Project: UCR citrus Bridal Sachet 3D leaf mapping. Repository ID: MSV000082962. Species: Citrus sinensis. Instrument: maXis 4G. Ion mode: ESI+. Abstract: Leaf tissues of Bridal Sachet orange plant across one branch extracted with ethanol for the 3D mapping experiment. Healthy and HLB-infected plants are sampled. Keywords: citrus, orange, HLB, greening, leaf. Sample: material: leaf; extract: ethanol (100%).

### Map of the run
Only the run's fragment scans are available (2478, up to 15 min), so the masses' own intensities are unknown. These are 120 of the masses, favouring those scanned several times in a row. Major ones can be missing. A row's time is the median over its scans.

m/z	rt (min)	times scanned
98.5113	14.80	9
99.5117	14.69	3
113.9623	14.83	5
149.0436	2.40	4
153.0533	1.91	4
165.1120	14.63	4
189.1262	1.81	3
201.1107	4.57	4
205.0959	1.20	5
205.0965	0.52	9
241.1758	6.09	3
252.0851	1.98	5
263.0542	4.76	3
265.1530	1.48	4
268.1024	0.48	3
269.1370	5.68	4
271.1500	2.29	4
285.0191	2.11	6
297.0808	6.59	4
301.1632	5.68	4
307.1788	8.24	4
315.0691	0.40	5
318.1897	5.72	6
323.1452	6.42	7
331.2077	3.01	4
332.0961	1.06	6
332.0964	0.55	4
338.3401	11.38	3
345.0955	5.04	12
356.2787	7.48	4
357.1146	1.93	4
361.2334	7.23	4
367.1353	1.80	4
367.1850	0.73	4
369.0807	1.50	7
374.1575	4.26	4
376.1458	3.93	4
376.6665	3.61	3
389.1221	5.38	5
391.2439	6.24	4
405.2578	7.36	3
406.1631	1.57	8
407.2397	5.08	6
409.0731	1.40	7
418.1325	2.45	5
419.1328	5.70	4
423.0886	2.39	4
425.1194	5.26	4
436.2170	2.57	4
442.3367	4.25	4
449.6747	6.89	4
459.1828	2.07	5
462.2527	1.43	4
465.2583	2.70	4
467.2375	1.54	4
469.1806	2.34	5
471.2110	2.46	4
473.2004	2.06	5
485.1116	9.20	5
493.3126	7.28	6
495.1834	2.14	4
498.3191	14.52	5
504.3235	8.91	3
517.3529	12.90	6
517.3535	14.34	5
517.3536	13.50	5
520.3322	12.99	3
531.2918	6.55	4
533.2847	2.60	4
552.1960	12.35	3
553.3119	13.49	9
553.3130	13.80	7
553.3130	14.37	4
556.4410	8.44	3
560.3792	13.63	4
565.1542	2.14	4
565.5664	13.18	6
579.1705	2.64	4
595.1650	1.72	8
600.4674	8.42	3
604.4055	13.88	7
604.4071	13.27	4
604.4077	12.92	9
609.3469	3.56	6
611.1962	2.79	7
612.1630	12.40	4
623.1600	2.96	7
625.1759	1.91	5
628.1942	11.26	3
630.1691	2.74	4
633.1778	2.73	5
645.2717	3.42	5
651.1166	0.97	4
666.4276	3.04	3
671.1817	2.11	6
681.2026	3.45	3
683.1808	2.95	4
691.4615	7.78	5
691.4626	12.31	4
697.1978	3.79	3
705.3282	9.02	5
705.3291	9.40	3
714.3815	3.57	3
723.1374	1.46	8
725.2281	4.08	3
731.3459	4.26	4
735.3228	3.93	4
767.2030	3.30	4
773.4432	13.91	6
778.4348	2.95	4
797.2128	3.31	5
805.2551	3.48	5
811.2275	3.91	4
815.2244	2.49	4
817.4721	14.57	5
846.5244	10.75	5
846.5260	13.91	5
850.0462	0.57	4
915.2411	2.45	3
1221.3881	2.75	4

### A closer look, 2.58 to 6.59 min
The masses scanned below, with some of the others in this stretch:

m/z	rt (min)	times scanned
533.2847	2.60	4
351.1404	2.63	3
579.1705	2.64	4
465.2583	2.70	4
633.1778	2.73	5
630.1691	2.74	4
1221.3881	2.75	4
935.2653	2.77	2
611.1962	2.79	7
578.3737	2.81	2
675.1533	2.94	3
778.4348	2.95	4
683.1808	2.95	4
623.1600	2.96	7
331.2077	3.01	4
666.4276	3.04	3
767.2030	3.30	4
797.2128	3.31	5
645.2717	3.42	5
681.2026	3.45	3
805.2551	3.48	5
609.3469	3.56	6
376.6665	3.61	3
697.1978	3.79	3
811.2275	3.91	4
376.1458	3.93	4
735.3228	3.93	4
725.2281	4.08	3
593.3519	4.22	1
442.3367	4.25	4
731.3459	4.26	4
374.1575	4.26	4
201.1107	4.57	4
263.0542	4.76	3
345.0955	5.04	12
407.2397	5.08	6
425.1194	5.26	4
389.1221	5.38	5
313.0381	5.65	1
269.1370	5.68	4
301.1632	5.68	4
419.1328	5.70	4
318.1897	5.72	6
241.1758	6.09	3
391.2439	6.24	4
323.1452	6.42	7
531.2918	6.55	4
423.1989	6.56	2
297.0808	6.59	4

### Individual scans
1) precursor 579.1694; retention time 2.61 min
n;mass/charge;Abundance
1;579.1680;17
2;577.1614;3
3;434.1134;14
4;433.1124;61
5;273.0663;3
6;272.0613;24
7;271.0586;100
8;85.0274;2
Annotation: [M+H]+ of C27H30O14; a weak lead is Isorhoifolin, CC1OC(OCC2OC(Oc3cc(O)c4c(=O)cc(-c5ccc(O)cc5)oc4c3)C(O)C(O)C2O)C(O)C(O)C1O or something close to it.
Annotated peaks: 271.0586: C15H11O5+; 433.1124: C21H21O10+

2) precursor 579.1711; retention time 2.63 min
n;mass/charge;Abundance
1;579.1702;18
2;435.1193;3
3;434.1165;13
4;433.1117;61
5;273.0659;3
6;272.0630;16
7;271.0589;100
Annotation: [M+H]+ of C27H30O14; a weak lead is Isorhoifolin, CC1OC(OCC2OC(Oc3cc(O)c4c(=O)cc(-c5ccc(O)cc5)oc4c3)C(O)C(O)C2O)C(O)C(O)C1O or something close to it.
Annotated peaks: 271.0589: C15H11O5+; 433.1117: C21H21O10+; 579.1702: C27H31O14+ (precursor)

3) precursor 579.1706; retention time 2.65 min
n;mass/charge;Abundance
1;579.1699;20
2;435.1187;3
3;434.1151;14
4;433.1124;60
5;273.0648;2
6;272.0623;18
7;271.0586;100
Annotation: [M+H]+ of C27H30O14; a weak lead is Isorhoifolin, CC1OC(OCC2OC(Oc3cc(O)c4c(=O)cc(-c5ccc(O)cc5)oc4c3)C(O)C(O)C2O)C(O)C(O)C1O or something close to it.
Annotated peaks: 271.0586: C15H11O5+; 433.1124: C21H21O10+; 579.1699: C27H31O14+ (precursor)

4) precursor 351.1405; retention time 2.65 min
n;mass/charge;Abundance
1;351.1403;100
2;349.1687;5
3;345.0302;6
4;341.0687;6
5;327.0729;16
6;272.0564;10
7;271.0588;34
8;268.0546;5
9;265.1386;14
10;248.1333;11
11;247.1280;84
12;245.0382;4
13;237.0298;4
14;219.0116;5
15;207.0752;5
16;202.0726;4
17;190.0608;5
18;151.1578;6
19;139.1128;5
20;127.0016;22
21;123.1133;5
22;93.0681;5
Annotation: Best ion formula, uncertain: C16H24NaO7+.
Annotated peaks: 127.0016: C5H3O4+; 139.1128: C9H15O+; 247.1280: C13H20NaO3+; 265.1386: C13H22NaO4+; 351.1403: C16H24NaO7+ (precursor)

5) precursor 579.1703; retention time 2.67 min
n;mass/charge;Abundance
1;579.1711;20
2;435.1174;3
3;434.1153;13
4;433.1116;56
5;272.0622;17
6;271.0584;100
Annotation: [M+H]+ of C27H30O14; a weak lead is Isorhoifolin, CC1OC(OCC2OC(Oc3cc(O)c4c(=O)cc(-c5ccc(O)cc5)oc4c3)C(O)C(O)C2O)C(O)C(O)C1O or something close to it.
Annotated peaks: 271.0584: C15H11O5+; 433.1116: C21H21O10+; 579.1711: C27H31O14+ (precursor)

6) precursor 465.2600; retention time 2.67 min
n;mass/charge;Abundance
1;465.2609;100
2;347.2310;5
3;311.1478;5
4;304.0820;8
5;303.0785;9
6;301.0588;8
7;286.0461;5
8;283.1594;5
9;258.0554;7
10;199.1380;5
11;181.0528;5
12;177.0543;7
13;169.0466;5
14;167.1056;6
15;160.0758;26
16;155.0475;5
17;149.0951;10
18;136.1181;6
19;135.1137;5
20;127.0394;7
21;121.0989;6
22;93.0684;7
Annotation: Formula: undetermined. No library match.

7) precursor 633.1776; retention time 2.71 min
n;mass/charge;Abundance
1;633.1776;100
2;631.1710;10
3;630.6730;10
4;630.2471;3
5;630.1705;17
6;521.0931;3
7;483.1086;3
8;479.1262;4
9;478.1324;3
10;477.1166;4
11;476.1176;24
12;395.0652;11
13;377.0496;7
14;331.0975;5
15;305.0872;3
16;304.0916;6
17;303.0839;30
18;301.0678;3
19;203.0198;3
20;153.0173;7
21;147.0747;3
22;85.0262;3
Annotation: Likely COc1cc(C2CC(=O)c3c(O)cc(OC4OC(CO)C(O)C(O)C4OC4OC(C)C(O)C(O)C4O)cc3O2)ccc1O or a close isomer (C28H34O15, [M+Na]+).
Annotated peaks: 85.0262: C2H6NaO2+; 153.0173: C7H5O4+; 203.0198: C7H7O7+; 479.1262: C24H24NaO9+; 633.1776: C28H34NaO15+ (precursor)

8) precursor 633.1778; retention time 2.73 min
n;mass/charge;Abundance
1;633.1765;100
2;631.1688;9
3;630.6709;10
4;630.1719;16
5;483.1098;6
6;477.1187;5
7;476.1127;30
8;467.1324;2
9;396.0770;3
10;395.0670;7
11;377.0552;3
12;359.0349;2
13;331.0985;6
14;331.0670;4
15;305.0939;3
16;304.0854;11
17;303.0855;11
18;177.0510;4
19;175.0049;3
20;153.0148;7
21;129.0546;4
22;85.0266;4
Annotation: Likely COc1cc(C2CC(=O)c3c(O)cc(OC4OC(CO)C(O)C(O)C4OC4OC(C)C(O)C(O)C4O)cc3O2)ccc1O or a close isomer (C28H34O15, [M+Na]+).
Annotated peaks: 129.0546: C6H9O3+; 153.0148: C5H6NaO4+; 177.0510: C8H10NaO3+; 331.0670: C13H15O10+; 359.0349: C15H12NaO9+; 633.1765: C28H34NaO15+ (precursor)

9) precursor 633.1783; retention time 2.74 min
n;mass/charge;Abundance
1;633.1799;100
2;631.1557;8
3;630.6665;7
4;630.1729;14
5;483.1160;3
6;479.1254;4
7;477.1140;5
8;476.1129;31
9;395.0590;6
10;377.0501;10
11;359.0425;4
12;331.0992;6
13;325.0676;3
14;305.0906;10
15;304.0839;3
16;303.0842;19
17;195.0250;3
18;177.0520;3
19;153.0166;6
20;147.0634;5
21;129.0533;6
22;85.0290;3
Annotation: Likely COc1cc(C2CC(=O)c3c(O)cc(OC4OC(CO)C(O)C(O)C4OC4OC(C)C(O)C(O)C4O)cc3O2)ccc1O or a close isomer (C28H34O15, [M+Na]+).
Annotated peaks: 85.0290: C4H5O2+; 147.0634: C6H11O4+; 177.0520: C8H10NaO3+; 195.0250: C7H8NaO5+; 479.1254: C24H24NaO9+; 483.1160: C21H23O13+; 633.1799: C28H34NaO15+ (precursor)

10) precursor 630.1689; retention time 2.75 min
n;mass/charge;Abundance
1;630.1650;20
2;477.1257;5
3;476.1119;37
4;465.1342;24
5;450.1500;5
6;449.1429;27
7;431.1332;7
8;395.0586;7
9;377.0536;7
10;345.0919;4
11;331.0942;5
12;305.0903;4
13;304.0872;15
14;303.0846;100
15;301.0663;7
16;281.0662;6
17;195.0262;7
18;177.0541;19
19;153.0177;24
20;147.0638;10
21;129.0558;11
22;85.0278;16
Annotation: Candidate ion formulas, none certain: C26H32NO17+ 0.31. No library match.

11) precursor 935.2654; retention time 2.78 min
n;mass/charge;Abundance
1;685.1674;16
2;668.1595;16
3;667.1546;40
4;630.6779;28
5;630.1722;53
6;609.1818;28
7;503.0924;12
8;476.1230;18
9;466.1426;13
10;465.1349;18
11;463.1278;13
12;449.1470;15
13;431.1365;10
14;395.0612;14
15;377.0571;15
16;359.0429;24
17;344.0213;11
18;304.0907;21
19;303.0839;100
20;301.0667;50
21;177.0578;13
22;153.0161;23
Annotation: Best ion formula, uncertain: C39H51O26+.
Annotated peaks: 153.0161: C7H5O4+; 301.0667: C16H13O6+; 303.0839: C16H15O6+; 359.0429: C10H15O14+; 395.0612: C17H15O11+; 431.1365: C15H27O14+; 449.1470: C15H29O15+; 667.1546: C22H35O23+; 685.1674: C22H37O24+

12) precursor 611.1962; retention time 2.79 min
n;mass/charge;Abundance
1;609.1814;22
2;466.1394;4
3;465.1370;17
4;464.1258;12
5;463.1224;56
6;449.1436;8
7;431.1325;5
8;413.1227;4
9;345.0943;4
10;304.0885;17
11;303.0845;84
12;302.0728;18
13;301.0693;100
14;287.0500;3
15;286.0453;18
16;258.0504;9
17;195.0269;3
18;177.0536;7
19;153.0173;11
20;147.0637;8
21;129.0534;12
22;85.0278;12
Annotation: Comes out with scan 7, and together they fit one molecule, C28H34O15, as [M+Na]+ there and [M+H]+ here. From this scan alone: Likely Hesperidin, COc1ccc(C2CC(=O)c3c(O)cc(OC4OC(COC5OC(C)C(O)C(O)C5O)C(O)C(O)C4O)cc3O2)cc1O or a close isomer (C28H34O15, [M+H]+).
Possible structures for C28H34O15 [M+H]+ (probability): Hesperidin, COc1ccc(C2CC(=O)c3c(O)cc(OC4OC(COC5OC(C)C(O)C(O)C5O)C(O)C(O)C4O)cc3O2)cc1O 0.35; Neohesperidin, COc1ccc(C2CC(=O)c3c(O)cc(OC4OC(CO)C(O)C(O)C4OC4OC(C)C(O)C(O)C4O)cc3O2)cc1O 0.04; Clematin, COc1cc(C2CC(=O)c3c(O)cc(OC4OC(COC5OC(C)C(O)C(O)C5O)C(O)C(O)C4O)cc3O2)ccc1O 0.04; COc1ccc(C=CC(=O)c2c(O)cc(OC3OC(CO)C(O)C(O)C3OC3OC(C)C(O)C(O)C3O)cc2O)cc1O 0.04; something else 0.53
Annotated peaks: 85.0278: C4H5O2+; 129.0534: C6H9O3+; 147.0637: C6H11O4+; 153.0173: C7H5O4+; 177.0536: C10H9O3+; 301.0693: C16H13O6+; 303.0845: C16H15O6+; 345.0943: C18H17O7+; 413.1227: C22H21O8+; 431.1325: C22H23O9+; 449.1436: C22H25O10+; 463.1224: C22H23O11+; 465.1370: C22H25O11+

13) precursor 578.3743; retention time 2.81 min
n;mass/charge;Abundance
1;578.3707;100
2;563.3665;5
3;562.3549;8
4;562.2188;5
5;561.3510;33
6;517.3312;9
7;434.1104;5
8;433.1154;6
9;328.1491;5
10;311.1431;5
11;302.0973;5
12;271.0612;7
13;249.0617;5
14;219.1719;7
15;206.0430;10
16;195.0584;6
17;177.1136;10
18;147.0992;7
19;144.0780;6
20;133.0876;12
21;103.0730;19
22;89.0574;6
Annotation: The ion is C25H56NO13+. A better scan would help confirm this.

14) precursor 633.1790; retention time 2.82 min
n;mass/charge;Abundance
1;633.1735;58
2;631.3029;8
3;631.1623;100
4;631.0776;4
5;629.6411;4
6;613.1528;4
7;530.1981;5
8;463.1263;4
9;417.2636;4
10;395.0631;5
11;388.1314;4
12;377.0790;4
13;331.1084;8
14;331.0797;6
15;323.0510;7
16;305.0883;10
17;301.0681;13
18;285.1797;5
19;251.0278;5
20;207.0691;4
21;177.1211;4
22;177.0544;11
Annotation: Best ion formula, uncertain: C28H34NaO15+. A better scan would help confirm this.

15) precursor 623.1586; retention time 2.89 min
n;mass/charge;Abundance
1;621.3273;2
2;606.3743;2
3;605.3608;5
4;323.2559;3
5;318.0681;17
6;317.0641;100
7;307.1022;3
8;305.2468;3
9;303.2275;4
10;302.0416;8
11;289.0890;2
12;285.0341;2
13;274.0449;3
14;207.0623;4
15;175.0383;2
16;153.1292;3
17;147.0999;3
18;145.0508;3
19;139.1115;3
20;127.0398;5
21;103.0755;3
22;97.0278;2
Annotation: [M+H]+ of C28H30O16; a weak lead is COc1cc(-c2oc3cc(O)cc(O)c3c(=O)c2OC2OC(COC(=O)CC(C)(O)CC(=O)O)C(O)C(O)C2O)ccc1O or something close to it.
Annotated peaks: 127.0398: C6H7O3+; 317.0641: C16H13O7+

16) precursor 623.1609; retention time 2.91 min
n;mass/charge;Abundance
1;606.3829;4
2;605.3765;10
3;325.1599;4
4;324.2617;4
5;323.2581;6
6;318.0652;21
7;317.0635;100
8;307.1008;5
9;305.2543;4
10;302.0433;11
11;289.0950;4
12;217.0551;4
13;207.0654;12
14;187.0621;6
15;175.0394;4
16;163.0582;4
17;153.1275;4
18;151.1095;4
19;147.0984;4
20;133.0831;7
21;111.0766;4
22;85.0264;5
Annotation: Likely formula C28H30O16 ([M+H]+, ion C28H31O16+).
Annotated peaks: 163.0582: C6H11O5+; 207.0654: C11H11O4+; 217.0551: C5H13O9+; 307.1008: C12H19O9+; 317.0635: C16H13O7+

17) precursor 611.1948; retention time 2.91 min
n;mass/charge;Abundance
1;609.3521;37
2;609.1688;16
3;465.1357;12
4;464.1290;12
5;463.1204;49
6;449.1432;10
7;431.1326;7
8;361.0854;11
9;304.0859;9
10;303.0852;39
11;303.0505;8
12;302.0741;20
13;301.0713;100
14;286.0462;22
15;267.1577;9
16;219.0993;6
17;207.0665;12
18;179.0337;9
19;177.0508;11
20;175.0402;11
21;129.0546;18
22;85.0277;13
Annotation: This mass peaks at the same time as that of scan 7, and the two masses fit one molecule, C28H34O15, as [M+Na]+ there and [M+H]+ here. That would make the ion C28H35O15+.
Annotated peaks: 85.0277: C4H5O2+; 129.0546: C6H9O3+; 179.0337: C9H7O4+; 219.0993: C13H15O3+; 267.1577: C15H23O4+; 301.0713: C16H13O6+; 303.0505: C15H11O7+; 303.0852: C16H15O6+; 431.1326: C22H23O9+; 449.1432: C22H25O10+; 463.1204: C22H23O11+; 465.1357: C22H25O11+

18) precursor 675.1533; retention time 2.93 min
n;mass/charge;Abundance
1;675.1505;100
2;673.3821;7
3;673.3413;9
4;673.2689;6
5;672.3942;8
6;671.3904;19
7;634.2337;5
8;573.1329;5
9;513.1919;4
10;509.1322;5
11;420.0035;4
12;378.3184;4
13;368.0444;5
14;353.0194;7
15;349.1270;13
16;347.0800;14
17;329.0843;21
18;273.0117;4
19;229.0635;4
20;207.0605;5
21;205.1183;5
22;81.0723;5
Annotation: Best ion formula, uncertain: C29H32NaO17+.
Annotated peaks: 205.1183: C11H18NaO2+; 207.0605: C9H12NaO4+; 675.1505: C29H32NaO17+ (precursor)

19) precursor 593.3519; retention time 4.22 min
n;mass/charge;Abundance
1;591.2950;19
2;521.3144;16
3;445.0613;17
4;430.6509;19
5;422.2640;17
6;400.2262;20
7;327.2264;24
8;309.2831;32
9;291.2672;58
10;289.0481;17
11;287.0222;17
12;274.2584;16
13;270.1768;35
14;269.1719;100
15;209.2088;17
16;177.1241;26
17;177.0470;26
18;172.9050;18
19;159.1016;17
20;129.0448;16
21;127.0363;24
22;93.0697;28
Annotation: By mass alone: 93.0697 C7H9+. Formula: undetermined. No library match.

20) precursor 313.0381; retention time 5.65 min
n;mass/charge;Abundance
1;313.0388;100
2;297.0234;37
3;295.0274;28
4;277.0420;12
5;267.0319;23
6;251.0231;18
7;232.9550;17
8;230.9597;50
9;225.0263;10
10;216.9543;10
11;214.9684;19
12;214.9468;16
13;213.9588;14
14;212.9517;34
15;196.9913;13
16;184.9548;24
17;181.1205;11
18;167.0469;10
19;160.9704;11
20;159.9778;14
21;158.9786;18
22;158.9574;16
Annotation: Mass differences fit H2O to 295.0274, CH2O2 to 267.0319. Candidate ion formulas, none certain: C13H14ClN2O3S+ 0.21. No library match.

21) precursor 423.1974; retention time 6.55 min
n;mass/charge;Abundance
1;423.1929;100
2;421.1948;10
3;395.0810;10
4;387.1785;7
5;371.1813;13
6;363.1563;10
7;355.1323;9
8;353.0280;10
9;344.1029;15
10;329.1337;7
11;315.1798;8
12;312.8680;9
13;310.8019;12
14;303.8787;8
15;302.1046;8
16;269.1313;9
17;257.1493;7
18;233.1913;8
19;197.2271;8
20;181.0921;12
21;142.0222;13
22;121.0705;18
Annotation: Mass differences fit C5H8 to 355.1323. Formula: undetermined. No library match.

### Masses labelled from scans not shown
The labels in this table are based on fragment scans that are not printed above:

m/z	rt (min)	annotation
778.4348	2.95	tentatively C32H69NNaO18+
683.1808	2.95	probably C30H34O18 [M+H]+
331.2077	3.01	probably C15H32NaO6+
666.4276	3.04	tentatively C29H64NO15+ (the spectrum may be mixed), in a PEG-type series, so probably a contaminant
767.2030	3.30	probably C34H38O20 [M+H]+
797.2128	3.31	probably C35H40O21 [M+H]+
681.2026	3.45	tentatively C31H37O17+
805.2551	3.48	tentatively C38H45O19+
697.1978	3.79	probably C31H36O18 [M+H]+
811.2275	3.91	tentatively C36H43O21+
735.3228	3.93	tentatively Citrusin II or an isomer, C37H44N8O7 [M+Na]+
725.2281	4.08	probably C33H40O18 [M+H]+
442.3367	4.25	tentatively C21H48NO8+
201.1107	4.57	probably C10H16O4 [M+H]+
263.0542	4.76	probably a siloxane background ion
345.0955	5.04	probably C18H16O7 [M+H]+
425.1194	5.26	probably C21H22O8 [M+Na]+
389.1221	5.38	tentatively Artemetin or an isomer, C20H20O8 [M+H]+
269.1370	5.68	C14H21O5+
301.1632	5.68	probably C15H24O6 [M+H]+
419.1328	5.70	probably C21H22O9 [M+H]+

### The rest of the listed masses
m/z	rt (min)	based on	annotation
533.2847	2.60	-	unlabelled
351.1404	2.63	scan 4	tentatively C16H24NaO7+
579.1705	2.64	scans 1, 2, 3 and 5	tentatively Isorhoifolin or an isomer, C27H30O14 [M+H]+
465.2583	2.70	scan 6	unlabelled
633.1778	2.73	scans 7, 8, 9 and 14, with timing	likely COc1cc(C2CC(=O)c3c(O)cc(OC4OC(CO)C(O)C(O)C4OC4OC(C)C(O)C(O)C4O)cc3O2)ccc1O or an isomer, C28H34O15 [M+Na]+, though it may just be [M+Na]+ of the molecule that gives 611.1962 (likely Hesperidin or an isomer)
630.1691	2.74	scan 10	unlabelled
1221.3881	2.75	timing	probably [2M+H]+ of the molecule that gives 611.1962 (likely Hesperidin or an isomer)
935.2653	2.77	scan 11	tentatively C39H51O26+
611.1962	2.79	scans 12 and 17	likely Hesperidin or an isomer, C28H34O15 [M+H]+
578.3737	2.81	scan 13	probably C25H56NO13+, in a PEG-type series, so probably a contaminant
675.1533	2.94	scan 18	tentatively C29H32NaO17+
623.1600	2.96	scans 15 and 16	tentatively COc1cc(-c2oc3cc(O)cc(O)c3c(=O)c2OC2OC(COC(=O)CC(C)(O)CC(=O)O)C(O)C(O)C2O)ccc1O or an isomer, C28H30O16 [M+H]+
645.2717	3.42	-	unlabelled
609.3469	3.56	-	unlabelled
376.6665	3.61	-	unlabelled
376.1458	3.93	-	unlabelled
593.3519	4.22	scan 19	unlabelled
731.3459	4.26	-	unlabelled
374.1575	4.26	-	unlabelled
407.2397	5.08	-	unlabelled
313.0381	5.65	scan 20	unlabelled
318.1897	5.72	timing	probably [M+NH4]+ of the molecule that gives 301.1632 (C15H24O6)
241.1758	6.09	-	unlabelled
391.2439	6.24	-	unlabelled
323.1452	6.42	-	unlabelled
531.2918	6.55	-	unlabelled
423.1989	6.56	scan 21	unlabelled
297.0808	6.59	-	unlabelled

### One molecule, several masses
- At 2.79 min, 2 masses probably come from one molecule, likely Hesperidin or an isomer (C28H34O15): 611.1962 [M+H]+ and 1221.3881 [2M+H]+.
- At 5.68 min, 2 masses probably come from one molecule, C15H24O6: 301.1632 [M+H]+ and 318.1897 [M+NH4]+.